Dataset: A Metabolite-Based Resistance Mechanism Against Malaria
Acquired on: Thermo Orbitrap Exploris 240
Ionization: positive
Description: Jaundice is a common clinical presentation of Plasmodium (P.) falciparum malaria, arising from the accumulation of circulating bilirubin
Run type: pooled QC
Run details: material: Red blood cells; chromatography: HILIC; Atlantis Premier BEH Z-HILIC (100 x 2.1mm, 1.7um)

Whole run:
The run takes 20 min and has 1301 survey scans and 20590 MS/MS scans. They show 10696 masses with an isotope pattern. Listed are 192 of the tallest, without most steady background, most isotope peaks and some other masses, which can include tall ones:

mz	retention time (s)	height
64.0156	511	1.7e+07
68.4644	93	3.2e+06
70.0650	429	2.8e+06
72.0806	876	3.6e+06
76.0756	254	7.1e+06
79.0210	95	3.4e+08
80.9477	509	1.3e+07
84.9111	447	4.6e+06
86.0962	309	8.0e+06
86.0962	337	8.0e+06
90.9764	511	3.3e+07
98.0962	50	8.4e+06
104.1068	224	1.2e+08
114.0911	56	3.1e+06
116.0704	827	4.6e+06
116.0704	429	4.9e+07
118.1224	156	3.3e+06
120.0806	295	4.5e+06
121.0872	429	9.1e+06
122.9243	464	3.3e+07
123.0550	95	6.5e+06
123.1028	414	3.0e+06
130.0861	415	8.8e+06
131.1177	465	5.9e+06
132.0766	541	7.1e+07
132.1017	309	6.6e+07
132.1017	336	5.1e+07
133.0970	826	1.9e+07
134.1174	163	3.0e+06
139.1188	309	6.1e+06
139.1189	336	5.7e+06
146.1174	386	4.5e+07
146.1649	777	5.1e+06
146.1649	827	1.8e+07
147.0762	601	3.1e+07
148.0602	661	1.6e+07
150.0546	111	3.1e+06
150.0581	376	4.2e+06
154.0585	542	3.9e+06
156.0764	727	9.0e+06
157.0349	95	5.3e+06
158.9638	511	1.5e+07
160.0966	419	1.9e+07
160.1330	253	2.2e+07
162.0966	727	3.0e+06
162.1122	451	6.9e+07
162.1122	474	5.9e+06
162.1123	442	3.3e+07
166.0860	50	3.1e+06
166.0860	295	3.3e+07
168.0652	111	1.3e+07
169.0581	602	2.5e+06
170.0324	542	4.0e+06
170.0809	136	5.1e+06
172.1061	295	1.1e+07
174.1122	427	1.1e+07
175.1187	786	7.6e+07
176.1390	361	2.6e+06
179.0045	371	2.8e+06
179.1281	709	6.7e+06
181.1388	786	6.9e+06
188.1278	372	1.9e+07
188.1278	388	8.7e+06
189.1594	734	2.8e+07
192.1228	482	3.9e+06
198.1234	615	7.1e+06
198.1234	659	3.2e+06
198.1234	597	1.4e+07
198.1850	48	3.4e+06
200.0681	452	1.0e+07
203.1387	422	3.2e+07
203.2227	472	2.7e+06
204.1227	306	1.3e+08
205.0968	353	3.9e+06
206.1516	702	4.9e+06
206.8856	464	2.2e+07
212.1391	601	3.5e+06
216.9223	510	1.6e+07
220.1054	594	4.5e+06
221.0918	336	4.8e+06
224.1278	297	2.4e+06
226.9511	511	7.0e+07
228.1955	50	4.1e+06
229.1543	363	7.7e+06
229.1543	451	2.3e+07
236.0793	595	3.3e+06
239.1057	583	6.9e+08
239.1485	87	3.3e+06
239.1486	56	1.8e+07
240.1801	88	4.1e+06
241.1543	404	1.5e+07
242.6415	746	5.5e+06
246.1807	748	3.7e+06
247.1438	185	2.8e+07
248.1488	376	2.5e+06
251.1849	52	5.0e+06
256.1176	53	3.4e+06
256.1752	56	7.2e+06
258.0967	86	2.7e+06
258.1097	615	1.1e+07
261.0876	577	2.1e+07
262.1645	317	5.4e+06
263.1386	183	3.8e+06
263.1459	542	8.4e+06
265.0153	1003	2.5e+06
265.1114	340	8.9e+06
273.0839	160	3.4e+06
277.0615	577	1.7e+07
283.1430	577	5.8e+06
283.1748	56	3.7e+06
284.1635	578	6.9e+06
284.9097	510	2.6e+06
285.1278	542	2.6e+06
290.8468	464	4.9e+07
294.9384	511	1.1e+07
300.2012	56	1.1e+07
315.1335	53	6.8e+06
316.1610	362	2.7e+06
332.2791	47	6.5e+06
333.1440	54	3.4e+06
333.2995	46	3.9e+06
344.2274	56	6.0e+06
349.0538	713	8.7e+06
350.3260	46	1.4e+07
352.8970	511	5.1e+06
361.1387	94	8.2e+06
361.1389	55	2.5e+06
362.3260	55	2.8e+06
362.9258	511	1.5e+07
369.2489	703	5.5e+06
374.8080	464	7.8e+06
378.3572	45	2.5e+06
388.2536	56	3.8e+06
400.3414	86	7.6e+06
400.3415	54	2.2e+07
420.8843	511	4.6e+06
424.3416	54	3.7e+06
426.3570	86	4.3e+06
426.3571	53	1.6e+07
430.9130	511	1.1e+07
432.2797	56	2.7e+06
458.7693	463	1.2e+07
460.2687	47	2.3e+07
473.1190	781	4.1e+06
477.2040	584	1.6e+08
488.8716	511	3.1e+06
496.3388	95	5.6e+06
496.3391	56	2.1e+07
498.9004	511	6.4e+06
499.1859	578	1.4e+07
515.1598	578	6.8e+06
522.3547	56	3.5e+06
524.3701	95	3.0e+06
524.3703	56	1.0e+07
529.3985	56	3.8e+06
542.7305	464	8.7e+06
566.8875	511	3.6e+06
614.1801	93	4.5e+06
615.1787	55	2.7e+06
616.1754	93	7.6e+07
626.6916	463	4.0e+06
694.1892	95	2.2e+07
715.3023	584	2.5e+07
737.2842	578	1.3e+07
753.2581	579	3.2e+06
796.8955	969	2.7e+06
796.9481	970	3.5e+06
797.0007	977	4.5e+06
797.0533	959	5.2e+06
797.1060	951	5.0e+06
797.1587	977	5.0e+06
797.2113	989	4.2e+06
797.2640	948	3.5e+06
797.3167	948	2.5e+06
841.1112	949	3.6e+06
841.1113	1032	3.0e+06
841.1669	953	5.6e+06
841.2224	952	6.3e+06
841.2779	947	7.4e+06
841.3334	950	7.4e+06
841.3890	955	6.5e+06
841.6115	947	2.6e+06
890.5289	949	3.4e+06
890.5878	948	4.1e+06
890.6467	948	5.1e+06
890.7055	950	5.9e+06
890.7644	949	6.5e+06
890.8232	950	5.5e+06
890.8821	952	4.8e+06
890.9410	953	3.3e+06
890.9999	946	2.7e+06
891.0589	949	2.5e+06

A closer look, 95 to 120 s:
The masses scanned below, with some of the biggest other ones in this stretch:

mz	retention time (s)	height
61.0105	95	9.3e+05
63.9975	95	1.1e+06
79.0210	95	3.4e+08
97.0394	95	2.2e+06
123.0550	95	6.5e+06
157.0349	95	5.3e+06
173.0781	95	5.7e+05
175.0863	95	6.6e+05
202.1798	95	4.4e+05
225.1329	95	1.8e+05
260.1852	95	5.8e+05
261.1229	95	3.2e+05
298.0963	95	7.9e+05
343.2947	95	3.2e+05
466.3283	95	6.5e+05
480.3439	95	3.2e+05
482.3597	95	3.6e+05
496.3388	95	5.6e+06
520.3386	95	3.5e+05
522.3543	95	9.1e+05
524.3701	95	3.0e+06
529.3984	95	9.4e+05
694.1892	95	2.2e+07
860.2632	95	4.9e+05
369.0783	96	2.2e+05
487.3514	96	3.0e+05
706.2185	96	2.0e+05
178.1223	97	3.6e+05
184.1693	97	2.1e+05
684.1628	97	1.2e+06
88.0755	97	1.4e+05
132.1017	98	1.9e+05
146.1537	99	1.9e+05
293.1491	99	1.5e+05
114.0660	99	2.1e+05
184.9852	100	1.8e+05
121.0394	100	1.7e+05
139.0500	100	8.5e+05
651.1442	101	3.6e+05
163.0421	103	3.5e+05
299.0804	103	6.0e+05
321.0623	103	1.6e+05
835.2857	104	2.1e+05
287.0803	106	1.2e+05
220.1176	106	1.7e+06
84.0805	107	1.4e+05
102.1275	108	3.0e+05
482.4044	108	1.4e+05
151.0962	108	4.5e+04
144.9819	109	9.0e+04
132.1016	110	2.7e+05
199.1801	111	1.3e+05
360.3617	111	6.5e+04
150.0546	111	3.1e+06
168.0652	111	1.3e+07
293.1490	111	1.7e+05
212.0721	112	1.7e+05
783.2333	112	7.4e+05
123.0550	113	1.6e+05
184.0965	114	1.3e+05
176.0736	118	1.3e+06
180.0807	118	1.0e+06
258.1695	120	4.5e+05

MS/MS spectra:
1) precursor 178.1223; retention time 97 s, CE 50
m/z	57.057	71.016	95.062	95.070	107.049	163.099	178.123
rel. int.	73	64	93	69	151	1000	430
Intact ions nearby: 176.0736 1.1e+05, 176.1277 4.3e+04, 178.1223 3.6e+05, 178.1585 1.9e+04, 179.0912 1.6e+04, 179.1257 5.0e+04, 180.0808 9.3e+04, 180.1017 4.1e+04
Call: The ion is C11H16NO+.
Fragment ions: 178.123: C11H16NO+ (precursor) | 163.099: C10H13NO+• | 107.049: C7H7O+ loss of C4H9N

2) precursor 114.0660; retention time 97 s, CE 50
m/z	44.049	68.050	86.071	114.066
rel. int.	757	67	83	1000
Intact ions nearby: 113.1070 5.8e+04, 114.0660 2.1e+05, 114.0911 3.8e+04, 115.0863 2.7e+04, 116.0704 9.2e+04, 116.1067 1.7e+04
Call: [M+H]+ of C4H7N3O, probably Creatinine, CN1CC(=O)NC1=N.
Fragment ions: 114.066: C4H8N3O+ (precursor) | 86.071: C3H8N3+ loss of CO | 44.049: C2H6N+ loss of C2H2N2O
Possible structures for C4H7N3O [M+H]+ (probability): Creatinine, CN1CC(=O)NC1=N: 84% | something else: 16%

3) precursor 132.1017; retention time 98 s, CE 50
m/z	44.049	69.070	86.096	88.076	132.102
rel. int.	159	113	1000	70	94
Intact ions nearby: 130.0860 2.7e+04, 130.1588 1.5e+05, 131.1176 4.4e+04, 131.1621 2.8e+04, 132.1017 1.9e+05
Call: Likely Leucine, CC(C)CC(N)C(=O)O or a close isomer (C6H13NO2, [M+H]+).
Fragment ions: 132.102: C6H14NO2+ (precursor) | 88.076: C4H10NO+ loss of C2H4O | 86.096: C5H12N+ loss of CH2O2 | 69.070: C5H9+ loss of CH5NO2 | 44.049: C2H6N+ loss of C4H8O2

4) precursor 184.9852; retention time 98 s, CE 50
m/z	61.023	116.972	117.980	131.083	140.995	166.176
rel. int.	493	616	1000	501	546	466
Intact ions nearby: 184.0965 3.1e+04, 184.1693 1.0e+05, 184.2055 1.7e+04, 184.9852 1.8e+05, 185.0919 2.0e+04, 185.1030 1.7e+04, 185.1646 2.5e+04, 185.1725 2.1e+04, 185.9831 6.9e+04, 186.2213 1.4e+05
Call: Likely inorganic or metal-containing ion. A better scan would help confirm this.

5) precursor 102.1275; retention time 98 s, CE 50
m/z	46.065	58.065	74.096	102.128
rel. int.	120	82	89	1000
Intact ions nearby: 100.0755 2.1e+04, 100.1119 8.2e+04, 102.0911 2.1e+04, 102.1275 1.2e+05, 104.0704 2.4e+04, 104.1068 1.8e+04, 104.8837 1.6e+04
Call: Tentatively Triethylamine, CCN(CC)CC or a related isomer (C6H15N, [M+H]+).
Fragment ions: 102.128: C6H16N+ (precursor) | 74.096: C4H12N+ loss of C2H4 | 58.065: C3H8N+ loss of C3H8 | 46.065: C2H8N+ loss of C4H8
Possible structures for C6H15N [M+H]+ (probability): Triethylamine, CCN(CC)CC: 48% | something else: 52%

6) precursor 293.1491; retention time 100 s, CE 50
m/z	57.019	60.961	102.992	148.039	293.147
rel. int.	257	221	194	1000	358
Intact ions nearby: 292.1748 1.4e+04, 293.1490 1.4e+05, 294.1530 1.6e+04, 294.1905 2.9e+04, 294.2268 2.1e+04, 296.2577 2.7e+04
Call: Ion formula probably C15H21N2O4+. A better scan would help confirm this.
Fragment ions: 293.147: C15H21N2O4+ (precursor) | 148.039: C8H6NO2+

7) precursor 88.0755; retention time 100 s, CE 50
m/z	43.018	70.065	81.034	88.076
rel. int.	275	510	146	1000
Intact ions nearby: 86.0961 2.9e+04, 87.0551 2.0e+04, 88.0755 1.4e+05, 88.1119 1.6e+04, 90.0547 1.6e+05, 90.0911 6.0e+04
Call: Likely formula C4H9NO ([M+H]+, ion C4H10NO+).
Fragment ions: 88.076: C4H10NO+ (precursor) | 70.065: C4H8N+ loss of H2O | 43.018: C2H3O+ loss of C2H7N
Possible structures for C4H9NO [M+H]+ (probability): 2-(1-Aziridinyl)ethanol, OCCN1CC1: 32% | 3-aminobut-3-en-2-ol, C=C(N)C(C)O: 5% | (1-methylaziridin-2-yl)methanol, CN1CC1CO: 3% | something else: 60%

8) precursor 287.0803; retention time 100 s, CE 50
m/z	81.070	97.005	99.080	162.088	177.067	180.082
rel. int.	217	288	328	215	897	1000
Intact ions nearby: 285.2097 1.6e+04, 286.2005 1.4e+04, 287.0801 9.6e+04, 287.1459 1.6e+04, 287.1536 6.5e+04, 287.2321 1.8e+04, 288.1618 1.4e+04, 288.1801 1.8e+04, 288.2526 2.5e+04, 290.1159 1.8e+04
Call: Ion formula probably C9H21O6P2+. The spectrum may be mixed.
Fragment ions: 177.067: C7H14O3P+ | 99.080: C6H11O+ | 97.005: CH6O3P+ | 81.070: C6H9+
Possible structures for C9H20O6P2 [M+H]+ (probability): CCC1(COP(C)(=O)OC)COP(C)(=O)OC1: 37% | something else: 63%

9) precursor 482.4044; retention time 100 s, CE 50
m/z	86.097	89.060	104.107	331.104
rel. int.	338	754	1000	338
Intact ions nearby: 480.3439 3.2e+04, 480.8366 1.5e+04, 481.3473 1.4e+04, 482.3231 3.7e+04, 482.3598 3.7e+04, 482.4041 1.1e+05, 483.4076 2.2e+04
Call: Ion formula probably C25H56NO7+. A better scan would help confirm this.

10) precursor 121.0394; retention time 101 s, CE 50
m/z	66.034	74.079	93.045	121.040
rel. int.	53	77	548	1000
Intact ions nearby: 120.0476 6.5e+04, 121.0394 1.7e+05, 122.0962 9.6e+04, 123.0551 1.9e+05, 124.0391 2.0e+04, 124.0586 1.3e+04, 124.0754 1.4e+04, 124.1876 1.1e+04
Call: The ion is C6H5N2O+.
Fragment ions: 121.040: C6H5N2O+ (precursor) | 93.045: C5H5N2+ loss of CO | 66.034: C4H4N+ loss of C2HNO

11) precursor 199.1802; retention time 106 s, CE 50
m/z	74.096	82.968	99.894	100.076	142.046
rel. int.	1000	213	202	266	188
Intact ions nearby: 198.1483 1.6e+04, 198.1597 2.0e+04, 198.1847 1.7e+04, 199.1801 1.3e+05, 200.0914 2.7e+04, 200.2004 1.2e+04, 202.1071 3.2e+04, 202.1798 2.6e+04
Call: Likely formula C11H22N2O ([M+H]+, ion C11H23N2O+).
Fragment ions: 100.076: C5H10NO+ loss of C6H13N | 74.096: C4H12N+
Possible structures for C11H22N2O [M+H]+ (probability): 3-cyclohexyl-1,1-diethylurea, CCN(CC)C(=O)NC1CCCCC1: 37% | something else: 63%

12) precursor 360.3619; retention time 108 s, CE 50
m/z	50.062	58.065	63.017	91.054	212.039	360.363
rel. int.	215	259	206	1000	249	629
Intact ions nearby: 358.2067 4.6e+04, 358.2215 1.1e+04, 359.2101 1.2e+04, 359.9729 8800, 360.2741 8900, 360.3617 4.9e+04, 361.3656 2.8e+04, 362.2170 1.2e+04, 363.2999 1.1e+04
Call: The ion is C25H46N+. Class: Benzene and substituted derivatives.
Fragment ions: 360.363: C25H46N+ (precursor) | 91.054: C7H7+ | 58.065: C3H8N+

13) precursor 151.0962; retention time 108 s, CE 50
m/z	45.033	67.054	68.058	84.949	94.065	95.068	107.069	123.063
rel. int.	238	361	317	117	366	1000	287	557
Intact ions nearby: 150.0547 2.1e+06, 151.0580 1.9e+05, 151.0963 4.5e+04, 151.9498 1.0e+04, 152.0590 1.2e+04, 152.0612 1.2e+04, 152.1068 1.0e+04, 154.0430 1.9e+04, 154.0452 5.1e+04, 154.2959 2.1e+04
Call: Ion formula probably C6H15O4+. The spectrum may be mixed.

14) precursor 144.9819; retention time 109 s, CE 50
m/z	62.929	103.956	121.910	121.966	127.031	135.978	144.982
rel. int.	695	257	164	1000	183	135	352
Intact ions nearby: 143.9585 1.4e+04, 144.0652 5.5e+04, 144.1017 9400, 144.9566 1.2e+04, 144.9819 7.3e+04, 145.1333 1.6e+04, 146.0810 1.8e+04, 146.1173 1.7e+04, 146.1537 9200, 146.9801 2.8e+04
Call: Likely inorganic or metal-containing ion. A better scan would help confirm this.

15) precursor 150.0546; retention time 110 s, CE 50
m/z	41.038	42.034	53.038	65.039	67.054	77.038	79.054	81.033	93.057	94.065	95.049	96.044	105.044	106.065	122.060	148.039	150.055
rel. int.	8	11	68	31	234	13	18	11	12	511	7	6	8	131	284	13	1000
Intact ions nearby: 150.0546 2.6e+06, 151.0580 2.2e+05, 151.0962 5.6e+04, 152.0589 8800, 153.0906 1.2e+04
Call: The ion is C8H8NO2+.
Fragment ions: 150.055: C8H8NO2+ (precursor) | 122.060: C7H8NO+ loss of CO | 106.065: C7H8N+ loss of CO2 | 94.065: C6H8N+ loss of C2O2 | 67.054: C5H7+ loss of C3HNO2 | 65.039: C5H5+ loss of C3H3NO2 | 53.038: C4H5+ loss of C4H3NO2

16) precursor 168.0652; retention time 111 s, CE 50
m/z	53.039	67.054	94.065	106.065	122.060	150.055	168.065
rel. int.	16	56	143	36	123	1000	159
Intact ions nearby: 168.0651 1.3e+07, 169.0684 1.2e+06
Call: Likely formula C8H9NO3 ([M+H]+, ion C8H10NO3+).
Fragment ions: 168.065: C8H10NO3+ (precursor) | 150.055: C8H8NO2+ loss of H2O | 122.060: C7H8NO+ loss of CH2O2 | 94.065: C6H8N+ loss of C2H2O3 | 67.054: C5H7+
Possible structures for C8H9NO3 [M+H]+ (probability): Pyridoxal, Cc1ncc(CO)c(C=O)c1O: 15% | something else: 85%

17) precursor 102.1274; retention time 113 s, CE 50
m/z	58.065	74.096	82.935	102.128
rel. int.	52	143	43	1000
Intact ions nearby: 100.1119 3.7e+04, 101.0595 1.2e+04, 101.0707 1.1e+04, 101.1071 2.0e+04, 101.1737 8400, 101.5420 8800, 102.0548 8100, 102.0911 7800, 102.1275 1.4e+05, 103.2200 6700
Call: Likely formula C6H15N ([M+H]+, ion C6H16N+).
Fragment ions: 102.128: C6H16N+ (precursor) | 74.096: C4H12N+ loss of C2H4 | 58.065: C3H8N+ loss of C3H8
Possible structures for C6H15N [M+H]+ (probability): Triethylamine, CCN(CC)CC: 46% | hexylamine, CCCCCCN: 18% | something else: 36%

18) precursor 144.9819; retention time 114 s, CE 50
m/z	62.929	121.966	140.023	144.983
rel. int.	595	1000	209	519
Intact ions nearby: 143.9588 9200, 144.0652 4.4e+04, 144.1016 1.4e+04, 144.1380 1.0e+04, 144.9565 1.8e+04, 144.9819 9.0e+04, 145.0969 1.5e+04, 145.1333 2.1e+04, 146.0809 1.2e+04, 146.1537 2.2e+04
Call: Likely inorganic or metal-containing ion. A better scan would help confirm this.

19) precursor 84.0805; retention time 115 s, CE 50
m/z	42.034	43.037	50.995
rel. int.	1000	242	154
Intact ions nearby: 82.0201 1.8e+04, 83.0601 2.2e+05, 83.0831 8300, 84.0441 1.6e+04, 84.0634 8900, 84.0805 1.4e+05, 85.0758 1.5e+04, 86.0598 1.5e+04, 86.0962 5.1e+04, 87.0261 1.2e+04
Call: The ion is C5H10N+. May be an in-source fragment.
Fragment ions: 42.034: C2H4N+ loss of C3H6

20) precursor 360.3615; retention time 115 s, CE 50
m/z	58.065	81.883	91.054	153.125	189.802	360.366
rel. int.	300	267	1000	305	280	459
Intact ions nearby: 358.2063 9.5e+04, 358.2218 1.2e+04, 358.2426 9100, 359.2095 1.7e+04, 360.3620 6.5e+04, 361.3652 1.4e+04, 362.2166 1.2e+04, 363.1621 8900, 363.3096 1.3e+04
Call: Likely Cetalkonium, CCCCCCCCCCCCCCCC[N+](C)(C)Cc1ccccc1 or a close isomer (C25H46N, [M]+).
Fragment ions: 360.366: C25H46N+ (precursor) | 91.054: C7H7+ | 58.065: C3H8N+
Possible structures for C25H46N [M]+ (probability): Cetalkonium, CCCCCCCCCCCCCCCC[N+](C)(C)Cc1ccccc1: 49% | something else: 51%

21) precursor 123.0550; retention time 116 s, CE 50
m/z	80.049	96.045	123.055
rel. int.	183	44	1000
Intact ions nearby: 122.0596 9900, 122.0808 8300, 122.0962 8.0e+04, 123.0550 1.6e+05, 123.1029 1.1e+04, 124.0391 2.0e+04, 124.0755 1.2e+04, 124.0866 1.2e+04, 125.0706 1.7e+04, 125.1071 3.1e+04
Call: Tentatively Nicotinamide, NC(=O)c1cccnc1 or a related isomer (C6H6N2O, [M+H]+). Class: Pyridines and derivatives.
Fragment ions: 123.055: C6H7N2O+ (precursor) | 96.045: C5H6NO+ loss of HCN | 80.049: C5H6N+ loss of HNCO
Possible structures for C6H6N2O [M+H]+ (probability): Nicotinamide, NC(=O)c1cccnc1: 47% | Isonicotinamide, NC(=O)c1ccncc1: 8% | something else: 45%

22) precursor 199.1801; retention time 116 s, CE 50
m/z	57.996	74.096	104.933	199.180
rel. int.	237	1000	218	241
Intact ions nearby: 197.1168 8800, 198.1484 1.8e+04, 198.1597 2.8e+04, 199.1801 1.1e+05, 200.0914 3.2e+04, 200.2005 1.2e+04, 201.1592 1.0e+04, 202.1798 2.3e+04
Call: Likely formula C11H22N2O ([M+H]+, ion C11H23N2O+).
Fragment ions: 199.180: C11H23N2O+ (precursor) | 74.096: C4H12N+

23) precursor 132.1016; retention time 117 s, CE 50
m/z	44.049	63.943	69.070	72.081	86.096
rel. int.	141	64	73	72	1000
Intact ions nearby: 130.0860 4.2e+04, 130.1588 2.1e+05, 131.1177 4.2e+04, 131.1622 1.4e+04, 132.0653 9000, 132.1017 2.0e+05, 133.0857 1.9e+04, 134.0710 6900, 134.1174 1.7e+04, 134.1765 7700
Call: Tentatively Leucine, CC(C)CC(N)C(=O)O or a related isomer (C6H13NO2, [M+H]+).
Fragment ions: 86.096: C5H12N+ loss of CH2O2 | 72.081: C4H10N+ loss of C2H4O2 | 69.070: C5H9+ loss of CH5NO2 | 44.049: C2H6N+ loss of C4H8O2

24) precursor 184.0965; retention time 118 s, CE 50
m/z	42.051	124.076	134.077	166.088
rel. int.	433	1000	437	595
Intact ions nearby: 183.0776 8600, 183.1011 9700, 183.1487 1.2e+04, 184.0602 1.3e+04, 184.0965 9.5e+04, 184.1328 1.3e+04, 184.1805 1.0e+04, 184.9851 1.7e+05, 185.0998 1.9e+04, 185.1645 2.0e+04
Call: The ion is C9H14NO3+.

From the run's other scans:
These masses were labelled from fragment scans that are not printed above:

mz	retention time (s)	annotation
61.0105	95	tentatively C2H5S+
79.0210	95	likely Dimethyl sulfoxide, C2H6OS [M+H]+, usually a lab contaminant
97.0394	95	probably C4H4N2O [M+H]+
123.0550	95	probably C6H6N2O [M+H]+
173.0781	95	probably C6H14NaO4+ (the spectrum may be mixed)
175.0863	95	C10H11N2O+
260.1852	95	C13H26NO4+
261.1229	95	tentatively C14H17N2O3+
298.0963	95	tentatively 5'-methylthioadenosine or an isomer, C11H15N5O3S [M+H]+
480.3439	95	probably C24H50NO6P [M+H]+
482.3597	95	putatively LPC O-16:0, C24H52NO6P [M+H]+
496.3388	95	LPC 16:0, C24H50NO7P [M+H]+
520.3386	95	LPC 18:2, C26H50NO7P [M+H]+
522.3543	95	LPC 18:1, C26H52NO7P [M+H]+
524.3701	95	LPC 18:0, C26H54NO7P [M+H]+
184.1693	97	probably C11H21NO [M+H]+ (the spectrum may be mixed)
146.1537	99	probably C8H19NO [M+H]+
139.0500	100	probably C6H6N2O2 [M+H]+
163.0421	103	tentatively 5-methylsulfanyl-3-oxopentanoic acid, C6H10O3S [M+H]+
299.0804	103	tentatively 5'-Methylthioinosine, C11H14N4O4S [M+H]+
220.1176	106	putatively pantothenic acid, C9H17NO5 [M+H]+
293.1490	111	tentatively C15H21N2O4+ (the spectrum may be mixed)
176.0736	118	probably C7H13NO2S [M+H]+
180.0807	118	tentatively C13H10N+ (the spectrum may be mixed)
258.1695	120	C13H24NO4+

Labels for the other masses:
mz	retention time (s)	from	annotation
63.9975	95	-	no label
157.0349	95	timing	probably [2M+H]+ of the molecule that gives 79.0210 (likely Dimethyl sulfoxide), usually a lab contaminant
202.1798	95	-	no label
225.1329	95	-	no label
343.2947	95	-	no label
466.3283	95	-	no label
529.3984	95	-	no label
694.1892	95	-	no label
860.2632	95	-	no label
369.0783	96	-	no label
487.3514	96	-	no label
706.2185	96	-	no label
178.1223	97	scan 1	C11H16NO+
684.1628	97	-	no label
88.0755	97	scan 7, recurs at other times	probably C4H9NO [M+H]+ (perhaps background, or a peak's tail)
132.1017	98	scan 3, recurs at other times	likely Leucine or an isomer, C6H13NO2 [M+H]+ (perhaps background, or a peak's tail)
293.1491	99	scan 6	tentatively C15H21N2O4+
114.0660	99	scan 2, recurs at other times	likely Creatinine, C4H7N3O [M+H]+ (perhaps background, or a peak's tail)
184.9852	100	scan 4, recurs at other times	probably an inorganic or metal-containing ion (perhaps background, or a peak's tail)
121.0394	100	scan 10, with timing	probably [M+H-H2O]+ of the molecule that gives 139.0500 (C6H6N2O2)
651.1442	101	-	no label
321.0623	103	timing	probably [M+Na]+ of the molecule that gives 299.0804 (tentatively 5'-Methylthioinosine)
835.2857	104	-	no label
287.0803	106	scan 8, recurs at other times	tentatively C9H21O6P2+ (the spectrum may be mixed) (perhaps background, or a peak's tail)
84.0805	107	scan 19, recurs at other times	C5H10N+ (perhaps background, or a peak's tail)
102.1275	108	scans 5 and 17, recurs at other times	tentatively Triethylamine or an isomer, C6H15N [M+H]+, usually a lab contaminant (perhaps background, or a peak's tail)
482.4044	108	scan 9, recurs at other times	tentatively C25H56NO7+ (perhaps background, or a peak's tail)
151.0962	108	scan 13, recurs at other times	tentatively C6H15O4+ (the spectrum may be mixed) (perhaps background, or a peak's tail)
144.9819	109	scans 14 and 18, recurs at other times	probably an inorganic or metal-containing ion (perhaps background, or a peak's tail)
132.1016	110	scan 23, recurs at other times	tentatively Leucine or an isomer, C6H13NO2 [M+H]+ (perhaps background, or a peak's tail)
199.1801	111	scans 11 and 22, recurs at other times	probably C11H22N2O [M+H]+ (perhaps background, or a peak's tail)
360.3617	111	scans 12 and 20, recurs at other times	likely Cetalkonium or an isomer, C25H46N [M]+, usually a lab contaminant (perhaps background, or a peak's tail)
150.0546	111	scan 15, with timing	probably [M+H-H2O]+ of the molecule that gives 168.0652 (C8H9NO3)
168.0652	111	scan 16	probably C8H9NO3 [M+H]+
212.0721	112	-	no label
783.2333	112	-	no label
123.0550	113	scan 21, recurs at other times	tentatively Nicotinamide or an isomer, C6H6N2O [M+H]+ (perhaps background, or a peak's tail)
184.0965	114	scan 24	probably C9H14NO3+

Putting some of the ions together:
- At 95 s, 2 masses probably come from one molecule, likely Dimethyl sulfoxide (C2H6OS), usually a lab contaminant: 79.0210 [M+H]+ and 157.0349 [2M+H]+.
- At 100 s, 2 masses probably come from one molecule, C6H6N2O2: 139.0500 [M+H]+ and 121.0394 [M+H-H2O]+.
- At 103 s, 2 masses probably come from one molecule, tentatively 5'-Methylthioinosine (C11H14N4O4S): 299.0804 [M+H]+ and 321.0623 [M+Na]+.
- At 111 s, 2 masses probably come from one molecule, C8H9NO3: 168.0652 [M+H]+ and 150.0546 [M+H-H2O]+.